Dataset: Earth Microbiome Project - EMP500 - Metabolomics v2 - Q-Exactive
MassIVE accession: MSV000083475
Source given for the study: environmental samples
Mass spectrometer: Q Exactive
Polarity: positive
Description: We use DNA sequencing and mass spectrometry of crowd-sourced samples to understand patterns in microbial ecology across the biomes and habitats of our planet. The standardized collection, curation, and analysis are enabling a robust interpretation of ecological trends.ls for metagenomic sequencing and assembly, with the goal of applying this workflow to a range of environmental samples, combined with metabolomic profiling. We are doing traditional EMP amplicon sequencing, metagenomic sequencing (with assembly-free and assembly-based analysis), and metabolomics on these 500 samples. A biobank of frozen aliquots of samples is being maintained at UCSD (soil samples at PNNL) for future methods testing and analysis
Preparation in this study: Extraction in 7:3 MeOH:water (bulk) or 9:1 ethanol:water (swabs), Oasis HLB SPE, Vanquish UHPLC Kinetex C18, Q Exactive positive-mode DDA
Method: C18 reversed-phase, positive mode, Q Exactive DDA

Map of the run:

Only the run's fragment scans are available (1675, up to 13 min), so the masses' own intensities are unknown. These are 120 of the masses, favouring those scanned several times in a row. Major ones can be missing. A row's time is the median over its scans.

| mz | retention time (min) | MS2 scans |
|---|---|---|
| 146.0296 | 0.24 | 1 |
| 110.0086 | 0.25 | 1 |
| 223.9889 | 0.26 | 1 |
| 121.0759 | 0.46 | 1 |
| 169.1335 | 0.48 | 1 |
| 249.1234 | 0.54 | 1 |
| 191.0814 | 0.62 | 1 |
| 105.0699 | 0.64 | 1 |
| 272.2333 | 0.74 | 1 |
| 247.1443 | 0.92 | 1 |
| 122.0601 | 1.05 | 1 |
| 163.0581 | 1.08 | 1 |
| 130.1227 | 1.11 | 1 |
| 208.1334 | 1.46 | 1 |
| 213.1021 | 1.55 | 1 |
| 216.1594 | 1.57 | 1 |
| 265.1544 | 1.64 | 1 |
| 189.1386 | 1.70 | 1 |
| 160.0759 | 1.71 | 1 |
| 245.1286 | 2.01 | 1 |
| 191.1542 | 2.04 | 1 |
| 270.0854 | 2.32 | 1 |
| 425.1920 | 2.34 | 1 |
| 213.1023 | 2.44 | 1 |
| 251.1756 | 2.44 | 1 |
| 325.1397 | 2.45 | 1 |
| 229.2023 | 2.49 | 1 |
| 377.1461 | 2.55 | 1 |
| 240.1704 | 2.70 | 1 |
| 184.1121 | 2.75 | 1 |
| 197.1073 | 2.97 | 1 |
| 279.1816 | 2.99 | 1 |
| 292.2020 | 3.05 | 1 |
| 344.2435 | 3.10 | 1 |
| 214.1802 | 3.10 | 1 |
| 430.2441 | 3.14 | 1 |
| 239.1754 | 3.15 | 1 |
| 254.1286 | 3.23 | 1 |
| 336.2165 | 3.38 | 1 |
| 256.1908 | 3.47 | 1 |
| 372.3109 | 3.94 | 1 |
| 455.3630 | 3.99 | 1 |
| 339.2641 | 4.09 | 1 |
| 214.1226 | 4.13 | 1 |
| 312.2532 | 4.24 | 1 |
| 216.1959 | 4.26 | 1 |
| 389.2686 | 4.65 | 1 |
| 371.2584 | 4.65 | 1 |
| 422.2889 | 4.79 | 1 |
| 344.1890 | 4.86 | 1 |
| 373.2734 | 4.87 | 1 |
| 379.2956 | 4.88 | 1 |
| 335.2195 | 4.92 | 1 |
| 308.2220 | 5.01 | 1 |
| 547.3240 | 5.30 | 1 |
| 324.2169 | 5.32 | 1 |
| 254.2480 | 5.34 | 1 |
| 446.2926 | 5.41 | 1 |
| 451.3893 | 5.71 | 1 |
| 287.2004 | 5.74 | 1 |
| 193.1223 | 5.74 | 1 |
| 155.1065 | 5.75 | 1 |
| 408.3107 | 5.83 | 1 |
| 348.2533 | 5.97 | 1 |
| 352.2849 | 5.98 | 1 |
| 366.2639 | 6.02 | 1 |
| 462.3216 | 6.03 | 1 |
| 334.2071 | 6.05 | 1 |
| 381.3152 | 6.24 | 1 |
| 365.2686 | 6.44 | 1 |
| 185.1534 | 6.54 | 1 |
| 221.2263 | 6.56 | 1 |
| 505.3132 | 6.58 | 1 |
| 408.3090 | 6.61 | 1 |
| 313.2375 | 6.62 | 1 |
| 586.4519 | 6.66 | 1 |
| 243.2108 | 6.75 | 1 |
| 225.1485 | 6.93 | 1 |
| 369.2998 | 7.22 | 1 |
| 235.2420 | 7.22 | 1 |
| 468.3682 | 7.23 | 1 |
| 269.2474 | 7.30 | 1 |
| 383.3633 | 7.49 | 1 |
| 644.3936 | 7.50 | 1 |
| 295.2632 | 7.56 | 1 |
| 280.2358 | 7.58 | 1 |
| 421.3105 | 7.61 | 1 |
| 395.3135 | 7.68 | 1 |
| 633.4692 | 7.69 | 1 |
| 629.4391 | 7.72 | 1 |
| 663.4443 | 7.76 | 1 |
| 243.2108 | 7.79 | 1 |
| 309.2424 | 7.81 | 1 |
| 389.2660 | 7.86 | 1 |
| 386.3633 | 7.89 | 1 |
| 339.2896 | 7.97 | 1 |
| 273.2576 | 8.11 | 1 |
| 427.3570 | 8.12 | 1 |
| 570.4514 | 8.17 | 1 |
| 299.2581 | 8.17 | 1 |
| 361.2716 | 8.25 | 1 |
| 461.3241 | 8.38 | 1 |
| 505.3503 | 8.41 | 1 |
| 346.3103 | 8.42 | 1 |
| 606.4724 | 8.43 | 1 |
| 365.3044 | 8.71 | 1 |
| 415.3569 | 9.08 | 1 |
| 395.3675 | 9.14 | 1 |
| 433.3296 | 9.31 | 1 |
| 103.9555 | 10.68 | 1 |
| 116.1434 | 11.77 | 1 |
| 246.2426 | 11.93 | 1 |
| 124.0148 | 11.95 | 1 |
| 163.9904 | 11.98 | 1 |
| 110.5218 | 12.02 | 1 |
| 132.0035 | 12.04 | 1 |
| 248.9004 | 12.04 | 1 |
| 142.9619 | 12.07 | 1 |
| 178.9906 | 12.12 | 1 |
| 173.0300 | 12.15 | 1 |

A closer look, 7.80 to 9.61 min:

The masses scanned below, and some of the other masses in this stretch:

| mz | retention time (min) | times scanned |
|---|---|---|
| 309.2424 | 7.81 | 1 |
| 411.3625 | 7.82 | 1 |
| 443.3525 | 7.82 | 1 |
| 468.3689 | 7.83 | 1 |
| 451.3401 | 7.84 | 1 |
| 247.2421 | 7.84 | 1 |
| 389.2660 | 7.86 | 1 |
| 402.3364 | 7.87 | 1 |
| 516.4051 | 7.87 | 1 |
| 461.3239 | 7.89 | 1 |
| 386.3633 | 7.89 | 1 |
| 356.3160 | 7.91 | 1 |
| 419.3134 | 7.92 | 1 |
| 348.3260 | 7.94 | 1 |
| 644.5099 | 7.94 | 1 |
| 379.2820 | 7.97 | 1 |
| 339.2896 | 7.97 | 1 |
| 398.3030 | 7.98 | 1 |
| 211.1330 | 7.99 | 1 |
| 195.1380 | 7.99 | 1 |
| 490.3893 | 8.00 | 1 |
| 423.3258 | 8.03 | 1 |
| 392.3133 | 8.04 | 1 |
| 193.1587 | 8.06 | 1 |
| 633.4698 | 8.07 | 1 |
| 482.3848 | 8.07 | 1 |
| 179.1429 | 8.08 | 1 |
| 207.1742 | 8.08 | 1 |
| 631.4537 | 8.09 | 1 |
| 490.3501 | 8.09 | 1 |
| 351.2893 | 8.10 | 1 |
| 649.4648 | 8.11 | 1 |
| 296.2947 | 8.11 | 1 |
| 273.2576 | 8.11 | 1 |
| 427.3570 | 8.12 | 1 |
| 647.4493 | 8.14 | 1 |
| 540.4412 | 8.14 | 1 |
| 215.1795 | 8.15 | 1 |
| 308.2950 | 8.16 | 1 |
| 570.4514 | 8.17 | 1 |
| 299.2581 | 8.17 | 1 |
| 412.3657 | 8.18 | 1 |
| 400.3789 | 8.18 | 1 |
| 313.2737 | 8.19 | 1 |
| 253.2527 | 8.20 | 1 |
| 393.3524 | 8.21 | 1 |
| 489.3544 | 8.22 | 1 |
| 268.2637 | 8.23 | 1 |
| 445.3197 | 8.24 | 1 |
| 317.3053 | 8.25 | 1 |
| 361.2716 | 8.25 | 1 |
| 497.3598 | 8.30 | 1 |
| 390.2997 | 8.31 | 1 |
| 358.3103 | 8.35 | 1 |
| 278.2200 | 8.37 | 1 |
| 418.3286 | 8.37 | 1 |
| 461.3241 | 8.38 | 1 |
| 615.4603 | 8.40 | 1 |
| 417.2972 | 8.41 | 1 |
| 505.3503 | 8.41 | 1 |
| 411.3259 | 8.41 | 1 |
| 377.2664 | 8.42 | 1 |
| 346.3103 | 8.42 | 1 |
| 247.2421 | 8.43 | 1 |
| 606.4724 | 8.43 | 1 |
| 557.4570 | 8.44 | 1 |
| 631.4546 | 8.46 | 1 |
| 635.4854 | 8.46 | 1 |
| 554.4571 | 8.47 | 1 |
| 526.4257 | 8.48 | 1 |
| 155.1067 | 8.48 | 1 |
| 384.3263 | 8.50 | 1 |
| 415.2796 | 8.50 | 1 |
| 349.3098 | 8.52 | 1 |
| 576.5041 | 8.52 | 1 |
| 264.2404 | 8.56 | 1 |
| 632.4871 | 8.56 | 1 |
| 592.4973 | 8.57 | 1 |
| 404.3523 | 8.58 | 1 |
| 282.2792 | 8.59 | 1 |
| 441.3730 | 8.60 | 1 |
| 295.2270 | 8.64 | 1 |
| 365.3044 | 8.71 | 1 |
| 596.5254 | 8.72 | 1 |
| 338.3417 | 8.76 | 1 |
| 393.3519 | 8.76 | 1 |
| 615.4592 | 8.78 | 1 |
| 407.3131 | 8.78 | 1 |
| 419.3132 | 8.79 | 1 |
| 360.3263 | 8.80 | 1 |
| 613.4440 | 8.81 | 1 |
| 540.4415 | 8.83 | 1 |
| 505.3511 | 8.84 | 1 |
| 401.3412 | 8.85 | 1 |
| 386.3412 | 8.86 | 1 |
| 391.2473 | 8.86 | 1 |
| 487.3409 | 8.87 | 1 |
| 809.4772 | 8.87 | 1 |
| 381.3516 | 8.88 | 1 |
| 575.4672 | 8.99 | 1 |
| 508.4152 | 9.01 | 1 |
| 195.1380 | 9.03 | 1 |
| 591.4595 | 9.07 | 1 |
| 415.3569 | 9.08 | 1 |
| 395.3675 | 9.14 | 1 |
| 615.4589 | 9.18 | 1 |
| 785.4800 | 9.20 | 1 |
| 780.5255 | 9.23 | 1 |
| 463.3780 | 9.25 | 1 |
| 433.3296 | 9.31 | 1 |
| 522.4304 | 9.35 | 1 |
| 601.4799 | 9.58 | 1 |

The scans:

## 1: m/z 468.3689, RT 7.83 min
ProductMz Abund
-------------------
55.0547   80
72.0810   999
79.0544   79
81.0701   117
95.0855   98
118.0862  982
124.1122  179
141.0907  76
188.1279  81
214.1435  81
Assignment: Fragment formulas: 118.0862 C5H12NO2+, 72.0810 C4H10N+. Best ion formula, uncertain: C27H50NO5+. (p = 0.83)

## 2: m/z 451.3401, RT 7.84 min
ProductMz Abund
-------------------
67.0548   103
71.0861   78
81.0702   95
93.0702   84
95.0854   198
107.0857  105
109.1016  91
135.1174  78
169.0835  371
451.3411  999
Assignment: Low-mass fragments fit 109.1016 C8H13+, 107.0857 C8H11+, 95.0854 C7H11+, 93.0702 C7H9+, 81.0702 C6H9+. No formula scored well. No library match.

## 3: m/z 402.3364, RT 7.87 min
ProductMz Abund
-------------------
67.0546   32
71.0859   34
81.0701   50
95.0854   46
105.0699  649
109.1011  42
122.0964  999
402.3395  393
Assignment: Assigned product ions: 122.0964 C8H12N+, 109.1011 C8H13+, 105.0699 C8H9+, 95.0854 C7H11+, 81.0701 C6H9+. Likely formula C26H43NO2 ([M+H]+, ion C26H44NO2+). (p = 0.74) Likely class: Fatty Acyls.

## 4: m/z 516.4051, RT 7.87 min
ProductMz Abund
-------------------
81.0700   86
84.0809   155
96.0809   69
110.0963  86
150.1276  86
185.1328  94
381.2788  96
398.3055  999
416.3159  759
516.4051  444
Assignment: Fragment formulas: 416.3159 C26H42NO3+, 398.3055 C26H40NO2+, 84.0809 C5H10N+. Best ion formula, uncertain: C32H54NO4+. (p = 0.83)

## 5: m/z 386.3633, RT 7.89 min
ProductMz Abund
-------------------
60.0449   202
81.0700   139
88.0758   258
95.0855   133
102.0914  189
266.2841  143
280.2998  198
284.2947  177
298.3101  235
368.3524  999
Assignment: Losses from the precursor: H2O to 368.3524. Likely the lipid Cer 23:0;O2 (C23H47NO3, [M+H]+). (p = 0.77)

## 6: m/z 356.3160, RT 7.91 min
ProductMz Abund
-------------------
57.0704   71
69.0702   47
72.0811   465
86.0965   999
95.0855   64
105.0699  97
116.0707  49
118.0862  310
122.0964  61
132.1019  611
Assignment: Assigned product ions: 132.1019 C6H14NO2+, 86.0965 C5H12N+. [M+H]+ of C21H41NO3; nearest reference CCCCCCCCCCCCCCC(=O)NC(CC(C)C)C(=O)O, or a close isomer. The spectrum does not separate it from CCCCCCCCCCCCCCCC(=O)NC(CCC)C(=O)O.

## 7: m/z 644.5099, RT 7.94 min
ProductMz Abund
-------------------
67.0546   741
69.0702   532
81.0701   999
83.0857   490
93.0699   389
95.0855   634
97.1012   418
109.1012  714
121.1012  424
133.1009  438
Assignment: Fragments: 109.1012 C8H13+, 95.0855 C7H11+, 83.0857 C6H11+, 81.0701 C6H9+, 69.0702 C5H9+, 67.0546 C5H7+. Best ion formula, uncertain: C36H70NO8+.

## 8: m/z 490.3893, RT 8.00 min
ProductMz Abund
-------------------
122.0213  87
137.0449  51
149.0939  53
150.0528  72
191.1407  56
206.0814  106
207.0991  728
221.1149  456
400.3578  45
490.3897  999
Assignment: Best ion formula, uncertain: C30H52NO4+. This ion alone may not settle the call. Some main peaks are unassigned, so the spectrum may be mixed.

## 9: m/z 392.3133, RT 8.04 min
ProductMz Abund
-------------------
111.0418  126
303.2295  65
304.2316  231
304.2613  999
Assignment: Peaks explained: 304.2613 C18H35NNaO+, 303.2295 C18H32NaO2+, 111.0418 C4H8NaO2+. Best ion formula, uncertain: C22H43NNaO3+. (p = 0.55)

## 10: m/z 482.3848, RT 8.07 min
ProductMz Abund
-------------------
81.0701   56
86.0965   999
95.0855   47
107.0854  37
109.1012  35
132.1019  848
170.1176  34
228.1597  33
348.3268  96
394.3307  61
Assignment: Best ion formula, uncertain: C28H52NO5+. This ion alone may not settle the call. (p = 0.59)

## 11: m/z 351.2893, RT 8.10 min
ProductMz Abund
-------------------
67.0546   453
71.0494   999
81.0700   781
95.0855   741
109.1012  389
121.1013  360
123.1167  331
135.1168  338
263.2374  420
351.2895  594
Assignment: Peaks explained: 81.0700 C6H9+, 71.0494 C4H7O+. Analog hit: FA 18:2;O | [M+H]+ | delta +54.0470 | +C4H6. Formula C22H38O3, [M+H]+. The formula is firmer than the structure.

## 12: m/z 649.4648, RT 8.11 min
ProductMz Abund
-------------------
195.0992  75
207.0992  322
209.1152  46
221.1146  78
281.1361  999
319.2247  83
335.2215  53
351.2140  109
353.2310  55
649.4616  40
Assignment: Peaks explained: 351.2140 C18H32NaO5+, 281.1361 C13H22NaO5+, 207.0992 C10H16NaO3+. Likely formula C36H66O8 ([M+Na]+, ion C36H66NaO8+). (p = 0.92). Likely class: Fatty Acyls.
Possible structures for C36H66O8 [M+Na]+ (probability):
CCCCCC=CCC(O)C(O)CCCCCCCC(=O)OOOC(=O)CCCCCCCC=CCC(O)CCCCCC (in silico) (0.10)
not listed (0.90)

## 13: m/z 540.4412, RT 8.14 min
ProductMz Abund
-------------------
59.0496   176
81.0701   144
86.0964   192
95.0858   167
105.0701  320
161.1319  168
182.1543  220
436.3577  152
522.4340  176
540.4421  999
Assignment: Assigned product ions: 182.1543 C11H20NO+, 105.0701 C8H9+, 86.0964 C5H12N+. Best ion formula, uncertain: C35H58NO3+. (p = 0.55)

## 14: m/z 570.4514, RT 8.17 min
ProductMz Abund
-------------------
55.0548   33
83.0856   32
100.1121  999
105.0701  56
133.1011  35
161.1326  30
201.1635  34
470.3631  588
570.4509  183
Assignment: Assigned product ions: 470.3631 C30H48NO3+, 100.1121 C6H14N+. Best ion formula, uncertain: C36H60NO4+. (p = 0.68)

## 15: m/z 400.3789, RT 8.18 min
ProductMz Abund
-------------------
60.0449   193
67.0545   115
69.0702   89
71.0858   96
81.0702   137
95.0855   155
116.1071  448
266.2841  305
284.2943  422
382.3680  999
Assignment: Losses from the precursor: H2O to 382.3680. Assigned product ions: 382.3680 C24H48NO2+, 116.1071 C6H14NO+. Likely the lipid Cer 24:0;O2 (C24H49NO3, [M+H]+). (p = 0.77)

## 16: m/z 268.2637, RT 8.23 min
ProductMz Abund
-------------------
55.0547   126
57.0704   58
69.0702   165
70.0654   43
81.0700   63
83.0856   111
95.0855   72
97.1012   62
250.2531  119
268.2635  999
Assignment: The ion is C17H34NO+. This ion alone may not settle the call. (p = 0.96)

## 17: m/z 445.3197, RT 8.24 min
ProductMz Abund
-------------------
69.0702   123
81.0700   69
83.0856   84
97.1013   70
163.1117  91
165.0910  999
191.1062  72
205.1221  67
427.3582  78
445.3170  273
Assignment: Low-mass fragments fit 165.0910 C10H13O2+, 163.1117 C11H15O+, 97.1013 C7H13+, 83.0856 C6H11+, 69.0702 C5H9+. No formula scored well. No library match.

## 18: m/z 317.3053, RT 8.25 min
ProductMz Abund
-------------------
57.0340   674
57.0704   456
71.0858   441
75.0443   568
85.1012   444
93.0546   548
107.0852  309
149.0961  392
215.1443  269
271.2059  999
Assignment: Fragments: 93.0546 C3H9O3+, 75.0443 C3H7O2+, 57.0340 C3H5O+. The ion is C19H41O3+. (p = 0.99) Likely class: Glycerolipids.

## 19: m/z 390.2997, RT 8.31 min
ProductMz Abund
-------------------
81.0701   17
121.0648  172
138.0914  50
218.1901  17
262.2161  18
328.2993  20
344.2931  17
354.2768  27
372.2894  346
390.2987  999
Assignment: Fragment formulas: 372.2894 C24H38NO2+, 138.0914 C8H12NO+, 121.0648 C8H9O+. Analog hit: 3-hydroxytetradecanoyl tyramine | CCCCCCCCCCCC(O)CC(=O)NCCc1ccc(O)cc1 | [M+H]+ | delta +26.0157 | +C2H2. So [M+H]+ of C24H39NO3. Likely change: C2H2 more (two carbons and a double bond). The scaffold is a hypothesis.

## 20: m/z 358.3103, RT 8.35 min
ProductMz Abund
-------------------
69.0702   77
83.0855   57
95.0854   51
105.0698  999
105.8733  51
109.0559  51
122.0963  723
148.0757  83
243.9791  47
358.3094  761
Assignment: Assigned ions: 122.0963 C8H12N+, 105.0698 C8H9+. Likely formula C24H39NO ([M+H]+, ion C24H40NO+). (p = 0.94)

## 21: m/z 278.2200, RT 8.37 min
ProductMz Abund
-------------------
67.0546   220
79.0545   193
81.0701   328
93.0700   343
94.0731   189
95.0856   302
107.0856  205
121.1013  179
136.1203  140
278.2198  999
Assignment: Low-mass fragments fit 95.0856 C7H11+, 81.0701 C6H9+, 67.0546 C5H7+. No formula scored well. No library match.

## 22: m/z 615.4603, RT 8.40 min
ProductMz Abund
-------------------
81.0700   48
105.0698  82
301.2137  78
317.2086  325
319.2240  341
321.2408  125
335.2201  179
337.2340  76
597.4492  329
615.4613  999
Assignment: Losses from the precursor: H2O to 597.4492. Best ion formula, uncertain: C36H64NaO6+. This scan alone may not settle the call. (p = 0.69)

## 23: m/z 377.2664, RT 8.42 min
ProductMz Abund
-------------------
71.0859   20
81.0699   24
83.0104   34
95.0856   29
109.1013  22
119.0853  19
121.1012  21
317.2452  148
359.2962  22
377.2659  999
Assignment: Losses from the precursor: C2H4O2 to 317.2452. Assigned product ions: 317.2452 C19H34NaO2+, 95.0856 C7H11+, 83.0104 C2H4NaO2+. Best ion formula, uncertain: C21H38NaO4+. (p = 0.55).
Possible structures for C21H38O4 [M+Na]+ (probability):
Methyl acetyl ricinoleate, CCCCCCC(CC=CCCCCCCCC(=O)OC)OC(C)=O (0.30)
15-(2-methyl-1,3-dioxolan-2-yl)pentadec-9-en-5-yl acetate, CCCCC(CCCC=CCCCCCC1(C)OCCO1)OC(C)=O (0.05)
not listed (0.65)

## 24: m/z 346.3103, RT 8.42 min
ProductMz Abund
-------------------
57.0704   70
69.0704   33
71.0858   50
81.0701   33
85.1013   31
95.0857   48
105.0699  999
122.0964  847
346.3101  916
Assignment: Fragment formulas: 122.0964 C8H12N+, 105.0699 C8H9+, 71.0858 C5H11+, 57.0704 C4H9+. Likely formula C23H39NO ([M+H]+, ion C23H40NO+). (p = 0.98). Likely class: Fatty Acyls.
Possible structures for C23H39NO [M+H]+ (probability):
N-(2-phenylethyl)pentadecanamide, CCCCCCCCCCCCCCC(=O)NCCc1ccccc1 (0.05)
not listed (0.95)

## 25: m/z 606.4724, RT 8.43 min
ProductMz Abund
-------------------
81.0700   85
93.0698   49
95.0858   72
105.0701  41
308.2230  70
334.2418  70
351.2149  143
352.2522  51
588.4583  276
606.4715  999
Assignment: Assigned ions: 308.2230 C18H30NO3+, 105.0701 C8H9+, 95.0858 C7H11+, 93.0698 C7H9+, 81.0700 C6H9+. Best ion formula, uncertain: C36H64NO6+.

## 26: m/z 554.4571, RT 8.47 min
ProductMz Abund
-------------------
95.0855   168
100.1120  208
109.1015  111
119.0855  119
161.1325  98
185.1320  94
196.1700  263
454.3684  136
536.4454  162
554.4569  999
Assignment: Peaks explained: 196.1700 C12H22NO+, 100.1120 C6H14N+. Best ion formula, uncertain: C36H60NO3+. (p = 0.80)

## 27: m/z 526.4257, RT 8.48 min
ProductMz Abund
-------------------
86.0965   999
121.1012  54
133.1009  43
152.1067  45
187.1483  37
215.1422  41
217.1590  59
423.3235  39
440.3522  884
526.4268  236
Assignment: Assigned ions: 440.3522 C29H46NO2+, 217.1590 C15H21O+, 86.0965 C5H12N+. Best ion formula, uncertain: C34H56NO3+. (p = 0.84)

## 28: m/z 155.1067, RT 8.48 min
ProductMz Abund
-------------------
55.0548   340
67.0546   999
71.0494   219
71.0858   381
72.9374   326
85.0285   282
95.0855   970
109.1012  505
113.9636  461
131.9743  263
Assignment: Peaks explained: 109.1012 C8H13+, 95.0855 C7H11+, 85.0285 C4H5O2+, 71.0858 C5H11+, 67.0546 C5H7+, 55.0548 C4H7+. The ion is C9H15O2+. (p = 1.00).
Possible structures (probability):
5-pentyl-3H-furan-2-one, CCCCCC1=CCC(=O)O1 as [M+H]+ (0.10)
4-oxononanoic acid, CCCCCC(=O)CCC(=O)O as [M+H-H2O]+ (0.06)
not listed (0.84)

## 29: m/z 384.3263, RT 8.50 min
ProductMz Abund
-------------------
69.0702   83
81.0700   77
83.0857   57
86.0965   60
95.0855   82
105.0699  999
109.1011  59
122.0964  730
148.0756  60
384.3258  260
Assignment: Peaks explained: 122.0964 C8H12N+, 105.0699 C8H9+, 69.0702 C5H9+. Likely formula C26H41NO ([M+H]+, ion C26H42NO+). (p = 0.78) Likely class: Fatty Acyls.

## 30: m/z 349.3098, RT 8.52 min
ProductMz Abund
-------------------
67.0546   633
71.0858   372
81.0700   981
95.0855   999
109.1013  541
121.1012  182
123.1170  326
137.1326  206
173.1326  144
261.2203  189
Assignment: Peaks explained: 109.1013 C8H13+, 95.0855 C7H11+, 81.0700 C6H9+, 67.0546 C5H7+. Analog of FA 18:3 ethyl ester; mass difference +42.0470, +C3H6. Likely C23H40O2, observed as [M+H]+. Probably C3H6 more (longer chain); the site is not known. The formula is firmer than the structure.

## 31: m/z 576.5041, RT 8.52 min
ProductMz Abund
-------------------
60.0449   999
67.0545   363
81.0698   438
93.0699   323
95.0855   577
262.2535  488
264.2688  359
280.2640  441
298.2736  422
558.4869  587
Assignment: Low-mass fragments fit 95.0855 C7H11+, 93.0699 C7H9+, 81.0698 C6H9+, 67.0545 C5H7+, 60.0449 C2H6NO+. No formula scored well. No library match.

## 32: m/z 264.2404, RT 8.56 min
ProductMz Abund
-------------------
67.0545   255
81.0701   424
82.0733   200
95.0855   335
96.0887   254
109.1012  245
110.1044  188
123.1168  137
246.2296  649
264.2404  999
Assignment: Losses from the precursor: H2O to 246.2296. The ion is C18H31O+. (p = 0.98) Likely class: Fatty Acyls. The selected precursor is its M+1 isotope peak.

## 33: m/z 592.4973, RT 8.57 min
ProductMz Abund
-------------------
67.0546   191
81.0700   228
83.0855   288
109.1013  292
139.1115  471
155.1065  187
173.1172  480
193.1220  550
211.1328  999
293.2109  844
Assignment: Low-mass fragments fit 173.1172 C9H17O3+, 139.1115 C9H15O+, 109.1013 C8H13+, 83.0855 C6H11+, 81.0700 C6H9+. Tentative formulas, best first: C33H70NO5S+, score 0.32. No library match.

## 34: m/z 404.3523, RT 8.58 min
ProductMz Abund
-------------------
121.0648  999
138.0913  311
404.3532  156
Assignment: Fragment formulas: 138.0913 C8H12NO+, 121.0648 C8H9O+. Likely formula C26H45NO2 ([M+H]+, ion C26H46NO2+). (p = 1.00) Likely class: Phenols.

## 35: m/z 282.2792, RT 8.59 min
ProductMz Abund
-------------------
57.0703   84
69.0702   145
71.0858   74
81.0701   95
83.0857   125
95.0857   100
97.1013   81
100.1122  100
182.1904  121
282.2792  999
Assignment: Assigned product ions: 182.1904 C12H24N+, 100.1122 C6H14N+, 95.0857 C7H11+, 83.0857 C6H11+, 81.0701 C6H9+, 69.0702 C5H9+. Likely formula C18H35NO ([M+H]+, ion C18H36NO+). (p = 0.84)

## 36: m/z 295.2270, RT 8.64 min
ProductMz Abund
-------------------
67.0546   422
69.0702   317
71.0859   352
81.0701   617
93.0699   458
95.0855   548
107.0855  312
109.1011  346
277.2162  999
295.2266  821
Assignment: Fragments: 277.2162 C18H29O2+, 81.0701 C6H9+. The ion is C18H31O3+. (p = 1.00)

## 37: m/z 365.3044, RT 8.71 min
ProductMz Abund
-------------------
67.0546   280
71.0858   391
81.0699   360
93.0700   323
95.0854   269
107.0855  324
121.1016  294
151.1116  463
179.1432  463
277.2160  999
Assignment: Best ion formula, uncertain: C23H41O3+. (p = 0.69)

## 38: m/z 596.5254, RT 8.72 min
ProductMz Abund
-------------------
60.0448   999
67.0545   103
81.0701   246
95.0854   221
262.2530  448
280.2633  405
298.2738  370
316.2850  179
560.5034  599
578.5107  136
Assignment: Peaks explained: 560.5034 C36H66NO3+, 298.2738 C18H36NO2+, 280.2633 C18H34NO+, 262.2530 C18H32N+, 81.0701 C6H9+, 60.0448 C2H6NO+. The ion is C36H70NO5+. (p = 1.00)

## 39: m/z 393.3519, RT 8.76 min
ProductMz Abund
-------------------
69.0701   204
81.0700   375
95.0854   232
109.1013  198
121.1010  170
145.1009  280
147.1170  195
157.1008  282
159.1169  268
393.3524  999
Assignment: Fragments: 157.1008 C12H13+, 145.1009 C11H13+, 81.0700 C6H9+. Best ion formula, uncertain: C29H45+. (p = 0.77)

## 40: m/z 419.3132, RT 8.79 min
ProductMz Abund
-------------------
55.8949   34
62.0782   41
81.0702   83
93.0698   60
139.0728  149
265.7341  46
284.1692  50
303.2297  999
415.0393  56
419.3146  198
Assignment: Fragments: 303.2297 C18H32NaO2+, 139.0728 C6H12NaO2+. Likely formula C24H44O4 ([M+Na]+, ion C24H44NaO4+). (p = 0.95). Likely class: Fatty Acyls.
Possible structures for C24H44O4 [M+Na]+ (probability):
8-hexanoyloxyoctadec-9-enoic acid, CCCCCCCCC=CC(CCCCCCC(=O)O)OC(=O)CCCCC (0.30)
12-hexanoyloxyoctadec-9-enoic acid, CCCCCCC(CC=CCCCCCCCC(=O)O)OC(=O)CCCCC (0.15)
CCCCCCCC(CC1OC(=O)C1CCCCCC)OC(=O)CCC(C)C (0.03)
not listed (0.52)

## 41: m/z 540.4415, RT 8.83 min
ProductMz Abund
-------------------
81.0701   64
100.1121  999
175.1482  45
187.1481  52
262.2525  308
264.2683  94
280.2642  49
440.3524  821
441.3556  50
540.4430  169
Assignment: Fragments: 440.3524 C29H46NO2+, 100.1121 C6H14N+. Best ion formula, uncertain: C35H58NO3+. (p = 0.65)

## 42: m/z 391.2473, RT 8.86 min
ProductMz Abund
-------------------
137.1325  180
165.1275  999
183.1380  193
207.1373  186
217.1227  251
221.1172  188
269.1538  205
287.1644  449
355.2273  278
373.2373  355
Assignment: Peaks explained: 373.2373 C23H33O4+, 287.1644 C18H23O3+, 165.1275 C11H17O+. Best ion formula, uncertain: C23H35O5+. (p = 0.84)

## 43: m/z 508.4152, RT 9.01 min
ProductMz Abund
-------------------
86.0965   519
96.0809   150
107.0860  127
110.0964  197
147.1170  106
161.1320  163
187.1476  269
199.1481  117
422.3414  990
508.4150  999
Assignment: Peaks explained: 422.3414 C29H44NO+, 187.1476 C14H19+, 110.0964 C7H12N+, 86.0965 C5H12N+. Best ion formula, uncertain: C34H54NO2+. (p = 0.53)

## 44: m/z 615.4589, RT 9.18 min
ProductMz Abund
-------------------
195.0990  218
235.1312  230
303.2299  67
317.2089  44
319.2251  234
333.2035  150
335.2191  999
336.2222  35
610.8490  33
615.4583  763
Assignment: Assigned ions: 335.2191 C18H32NaO4+, 319.2251 C18H32NaO3+. Likely formula C36H64O6 ([M+Na]+, ion C36H64NaO6+). (p = 0.95) Likely class: Fatty Acyls.

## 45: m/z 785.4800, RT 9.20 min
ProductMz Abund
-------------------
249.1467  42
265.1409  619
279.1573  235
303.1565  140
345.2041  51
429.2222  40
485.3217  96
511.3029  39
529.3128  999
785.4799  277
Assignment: Peaks explained: 529.3128 C29H46NaO7+, 265.1409 C13H22NaO4+. Likely formula C43H70O11 ([M+Na]+, ion C43H70NaO11+). (p = 0.71). Likely class: Prenol lipids.
Possible structures for C43H70O11 [M+Na]+ (probability):
CCC(C(=O)O)C1OC(C(C)C(O)C(C)C(=O)C(CC)C2OC3(C=CC(=O)C4(CCC(C)(C5CCC(O)(CC)C(C)O5)O4)O3)C(C)CC2C)C(C)CC1C (0.48)
not listed (0.52)

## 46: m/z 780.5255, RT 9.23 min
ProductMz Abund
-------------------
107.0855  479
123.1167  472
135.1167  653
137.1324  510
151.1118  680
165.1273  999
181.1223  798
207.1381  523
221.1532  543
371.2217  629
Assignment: Appears at about the same time as scan 45, and the two masses fit one molecule, C43H70O11, as [M+Na]+ there and [M+NH4]+ here. The ion is then C43H74NO11+.
Possible structures (probability):
CCC(C(=O)O)C1OC(C(C)C(O)C(C)C(=O)C(CC)C2OC3(C=CC(=O)C4(CCC(C)(C5CCC(O)(CC)C(C)O5)O4)O3)C(C)CC2C)C(C)CC1C as [M+NH4]+ (0.39)
CCC(C(=O)NOC)C1CCC(C)C(C(C)C(O)C(C)C(=O)C(CC)C2OC3(C=CC(O)C4(CCC(C)(C5CCC(O)(CC)C(C)O5)O4)O3)C(C)CC2C)O1 as [M+H]+ (0.12)
CCC(C(=O)O)C1CCC(C)C(C(C)C(O)C(C)C(=O)C2(C3OC4(C=CC(O)C5(CCC(C)(C6CCC(O)(CC)C(C)O6)O5)O4)C(C)CC3C)CC2C)O1 as [M+NH4]+ (0.06)
CCC(C(=O)N(C)O)C1CCC(C)C(C(C)C(O)C(C)C(=O)C(CC)C2OC3(C=CC(O)C4(CCC(C)(C5CCC(O)(CC)C(C)O5)O4)O3)C(C)CC2C)O1 as [M+H]+ (0.04)
not listed (0.39)

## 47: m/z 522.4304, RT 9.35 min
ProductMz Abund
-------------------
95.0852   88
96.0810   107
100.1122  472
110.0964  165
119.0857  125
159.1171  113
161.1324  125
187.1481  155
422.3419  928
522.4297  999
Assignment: Fragments: 422.3419 C29H44NO+, 100.1122 C6H14N+. Best ion formula, uncertain: C35H56NO2+. (p = 0.66)

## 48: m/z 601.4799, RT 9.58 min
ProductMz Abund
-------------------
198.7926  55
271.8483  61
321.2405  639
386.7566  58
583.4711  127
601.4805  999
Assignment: Fragment formulas: 583.4711 C36H64NaO4+, 321.2405 C18H34NaO3+. Best ion formula, uncertain: C36H66NaO5+. (p = 0.89)

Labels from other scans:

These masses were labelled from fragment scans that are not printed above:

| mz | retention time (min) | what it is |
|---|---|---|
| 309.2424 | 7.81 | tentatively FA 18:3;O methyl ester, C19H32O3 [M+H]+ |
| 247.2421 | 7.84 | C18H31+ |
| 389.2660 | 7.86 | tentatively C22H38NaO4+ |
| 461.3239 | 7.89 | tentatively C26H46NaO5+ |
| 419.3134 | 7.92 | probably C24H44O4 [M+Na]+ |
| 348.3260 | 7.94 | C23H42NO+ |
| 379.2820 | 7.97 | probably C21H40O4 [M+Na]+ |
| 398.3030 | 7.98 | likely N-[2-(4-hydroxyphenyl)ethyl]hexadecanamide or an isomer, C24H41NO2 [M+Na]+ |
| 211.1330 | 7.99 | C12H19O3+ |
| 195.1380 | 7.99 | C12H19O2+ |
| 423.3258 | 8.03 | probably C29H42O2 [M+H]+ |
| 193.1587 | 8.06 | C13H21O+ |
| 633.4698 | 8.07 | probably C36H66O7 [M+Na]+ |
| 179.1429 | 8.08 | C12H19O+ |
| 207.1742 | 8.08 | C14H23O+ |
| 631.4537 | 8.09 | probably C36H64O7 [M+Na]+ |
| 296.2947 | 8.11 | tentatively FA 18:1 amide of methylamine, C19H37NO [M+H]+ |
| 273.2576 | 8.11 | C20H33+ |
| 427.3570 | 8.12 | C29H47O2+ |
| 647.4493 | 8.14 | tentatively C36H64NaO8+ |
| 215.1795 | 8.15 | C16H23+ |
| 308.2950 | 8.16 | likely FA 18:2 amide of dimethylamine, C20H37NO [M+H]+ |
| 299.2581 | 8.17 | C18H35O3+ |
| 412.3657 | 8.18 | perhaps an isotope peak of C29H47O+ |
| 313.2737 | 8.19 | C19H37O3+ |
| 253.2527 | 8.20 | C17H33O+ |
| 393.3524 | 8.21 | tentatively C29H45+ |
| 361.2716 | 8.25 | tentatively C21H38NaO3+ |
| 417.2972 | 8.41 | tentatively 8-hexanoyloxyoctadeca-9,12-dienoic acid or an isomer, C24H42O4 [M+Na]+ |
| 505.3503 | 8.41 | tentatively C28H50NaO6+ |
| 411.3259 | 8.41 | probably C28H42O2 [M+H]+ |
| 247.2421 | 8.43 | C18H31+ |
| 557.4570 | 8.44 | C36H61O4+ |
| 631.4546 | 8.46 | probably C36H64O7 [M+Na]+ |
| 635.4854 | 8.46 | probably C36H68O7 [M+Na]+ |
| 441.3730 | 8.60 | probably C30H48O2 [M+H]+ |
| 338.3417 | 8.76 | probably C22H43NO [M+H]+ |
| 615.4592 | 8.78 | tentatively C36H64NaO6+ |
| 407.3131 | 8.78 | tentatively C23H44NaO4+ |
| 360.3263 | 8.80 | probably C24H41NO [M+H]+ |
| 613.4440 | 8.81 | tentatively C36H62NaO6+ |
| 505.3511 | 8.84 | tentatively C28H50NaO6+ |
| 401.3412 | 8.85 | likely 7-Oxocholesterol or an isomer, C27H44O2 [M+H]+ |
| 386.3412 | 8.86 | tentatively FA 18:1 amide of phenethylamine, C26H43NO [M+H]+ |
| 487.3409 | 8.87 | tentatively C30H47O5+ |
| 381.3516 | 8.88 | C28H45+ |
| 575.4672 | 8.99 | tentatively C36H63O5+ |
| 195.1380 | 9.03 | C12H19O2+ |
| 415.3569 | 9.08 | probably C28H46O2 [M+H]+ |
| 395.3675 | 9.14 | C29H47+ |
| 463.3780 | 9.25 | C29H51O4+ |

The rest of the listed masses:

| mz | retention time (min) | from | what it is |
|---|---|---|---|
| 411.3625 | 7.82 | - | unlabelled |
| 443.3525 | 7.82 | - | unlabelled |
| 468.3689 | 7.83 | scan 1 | tentatively C27H50NO5+ |
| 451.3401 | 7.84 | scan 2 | unlabelled |
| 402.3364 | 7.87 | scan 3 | probably C26H43NO2 [M+H]+ |
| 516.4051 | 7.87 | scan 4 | tentatively C32H54NO4+ |
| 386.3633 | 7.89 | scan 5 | likely Cer 23:0;O2, C23H47NO3 [M+H]+ |
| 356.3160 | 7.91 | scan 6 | tentatively CCCCCCCCCCCCCCC(=O)NC(CC(C)C)C(=O)O or an isomer, C21H41NO3 [M+H]+ |
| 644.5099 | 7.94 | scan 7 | tentatively C36H70NO8+ |
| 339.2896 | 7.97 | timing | probably [M+H-H2O]+ of the molecule that gives 379.2820 (C21H40O4) |
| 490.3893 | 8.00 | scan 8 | tentatively C30H52NO4+ (the spectrum may be mixed) |
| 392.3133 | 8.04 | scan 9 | tentatively C22H43NNaO3+ |
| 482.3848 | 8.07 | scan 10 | tentatively C28H52NO5+ |
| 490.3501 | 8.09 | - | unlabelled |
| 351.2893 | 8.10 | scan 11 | probably C22H38O3 [M+H]+ |
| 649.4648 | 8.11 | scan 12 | probably C36H66O8 [M+Na]+ |
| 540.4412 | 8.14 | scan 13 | tentatively C35H58NO3+ |
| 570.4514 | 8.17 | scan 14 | tentatively C36H60NO4+ |
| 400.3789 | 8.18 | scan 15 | likely Cer 24:0;O2, C24H49NO3 [M+H]+ |
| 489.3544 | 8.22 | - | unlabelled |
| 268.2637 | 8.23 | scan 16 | probably C17H34NO+ |
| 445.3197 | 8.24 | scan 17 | unlabelled |
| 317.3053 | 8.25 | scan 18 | C19H41O3+ |
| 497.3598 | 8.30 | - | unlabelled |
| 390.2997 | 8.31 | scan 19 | probably C24H39NO3 [M+H]+ |
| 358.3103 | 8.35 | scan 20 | probably C24H39NO [M+H]+ |
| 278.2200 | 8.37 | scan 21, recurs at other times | unlabelled (perhaps background, or a peak's tail) |
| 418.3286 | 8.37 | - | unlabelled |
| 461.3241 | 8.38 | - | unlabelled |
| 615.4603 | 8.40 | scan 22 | tentatively C36H64NaO6+ |
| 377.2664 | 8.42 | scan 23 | tentatively C21H38NaO4+ |
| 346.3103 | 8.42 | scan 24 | probably C23H39NO [M+H]+ |
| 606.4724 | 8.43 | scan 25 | tentatively C36H64NO6+ |
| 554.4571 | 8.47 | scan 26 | tentatively C36H60NO3+ |
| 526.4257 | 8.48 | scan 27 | tentatively C34H56NO3+ |
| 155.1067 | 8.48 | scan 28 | C9H15O2+ |
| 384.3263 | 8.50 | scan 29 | probably C26H41NO [M+H]+ |
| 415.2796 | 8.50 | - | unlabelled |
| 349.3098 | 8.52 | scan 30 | probably C23H40O2 [M+H]+ |
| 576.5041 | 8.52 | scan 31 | unlabelled |
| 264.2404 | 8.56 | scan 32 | perhaps an isotope peak of C18H31O+ |
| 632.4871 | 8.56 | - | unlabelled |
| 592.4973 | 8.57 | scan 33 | unlabelled |
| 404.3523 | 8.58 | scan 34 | probably C26H45NO2 [M+H]+ |
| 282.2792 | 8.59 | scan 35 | probably C18H35NO [M+H]+ |
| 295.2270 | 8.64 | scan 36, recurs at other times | C18H31O3+ (perhaps background, or a peak's tail) |
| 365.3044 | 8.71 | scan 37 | tentatively C23H41O3+ |
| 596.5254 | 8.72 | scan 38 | C36H70NO5+ |
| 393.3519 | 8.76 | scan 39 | tentatively C29H45+ |
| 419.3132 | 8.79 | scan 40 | probably C24H44O4 [M+Na]+ |
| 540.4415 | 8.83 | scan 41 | tentatively C35H58NO3+ |
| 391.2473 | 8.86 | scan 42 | tentatively C23H35O5+ |
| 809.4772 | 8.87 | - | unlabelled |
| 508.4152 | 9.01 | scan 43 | tentatively C34H54NO2+ |
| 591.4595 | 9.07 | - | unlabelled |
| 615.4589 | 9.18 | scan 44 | probably C36H64O6 [M+Na]+ |
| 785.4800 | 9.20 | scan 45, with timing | probably [M+Na]+ of the molecule that gives 780.5255 (C43H70O11) |
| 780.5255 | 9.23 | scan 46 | probably C43H70O11 [M+NH4]+ |
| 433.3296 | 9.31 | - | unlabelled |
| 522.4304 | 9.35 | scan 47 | tentatively C35H56NO2+ |
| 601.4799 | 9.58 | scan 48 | tentatively C36H66NaO5+ |

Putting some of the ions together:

- At 7.97 min, 2 masses probably come from one molecule, C21H40O4: 379.2820 [M+Na]+ and 339.2896 [M+H-H2O]+.
- At 9.23 min, 2 masses probably come from one molecule, C43H70O11: 780.5255 [M+NH4]+ and 785.4800 [M+Na]+.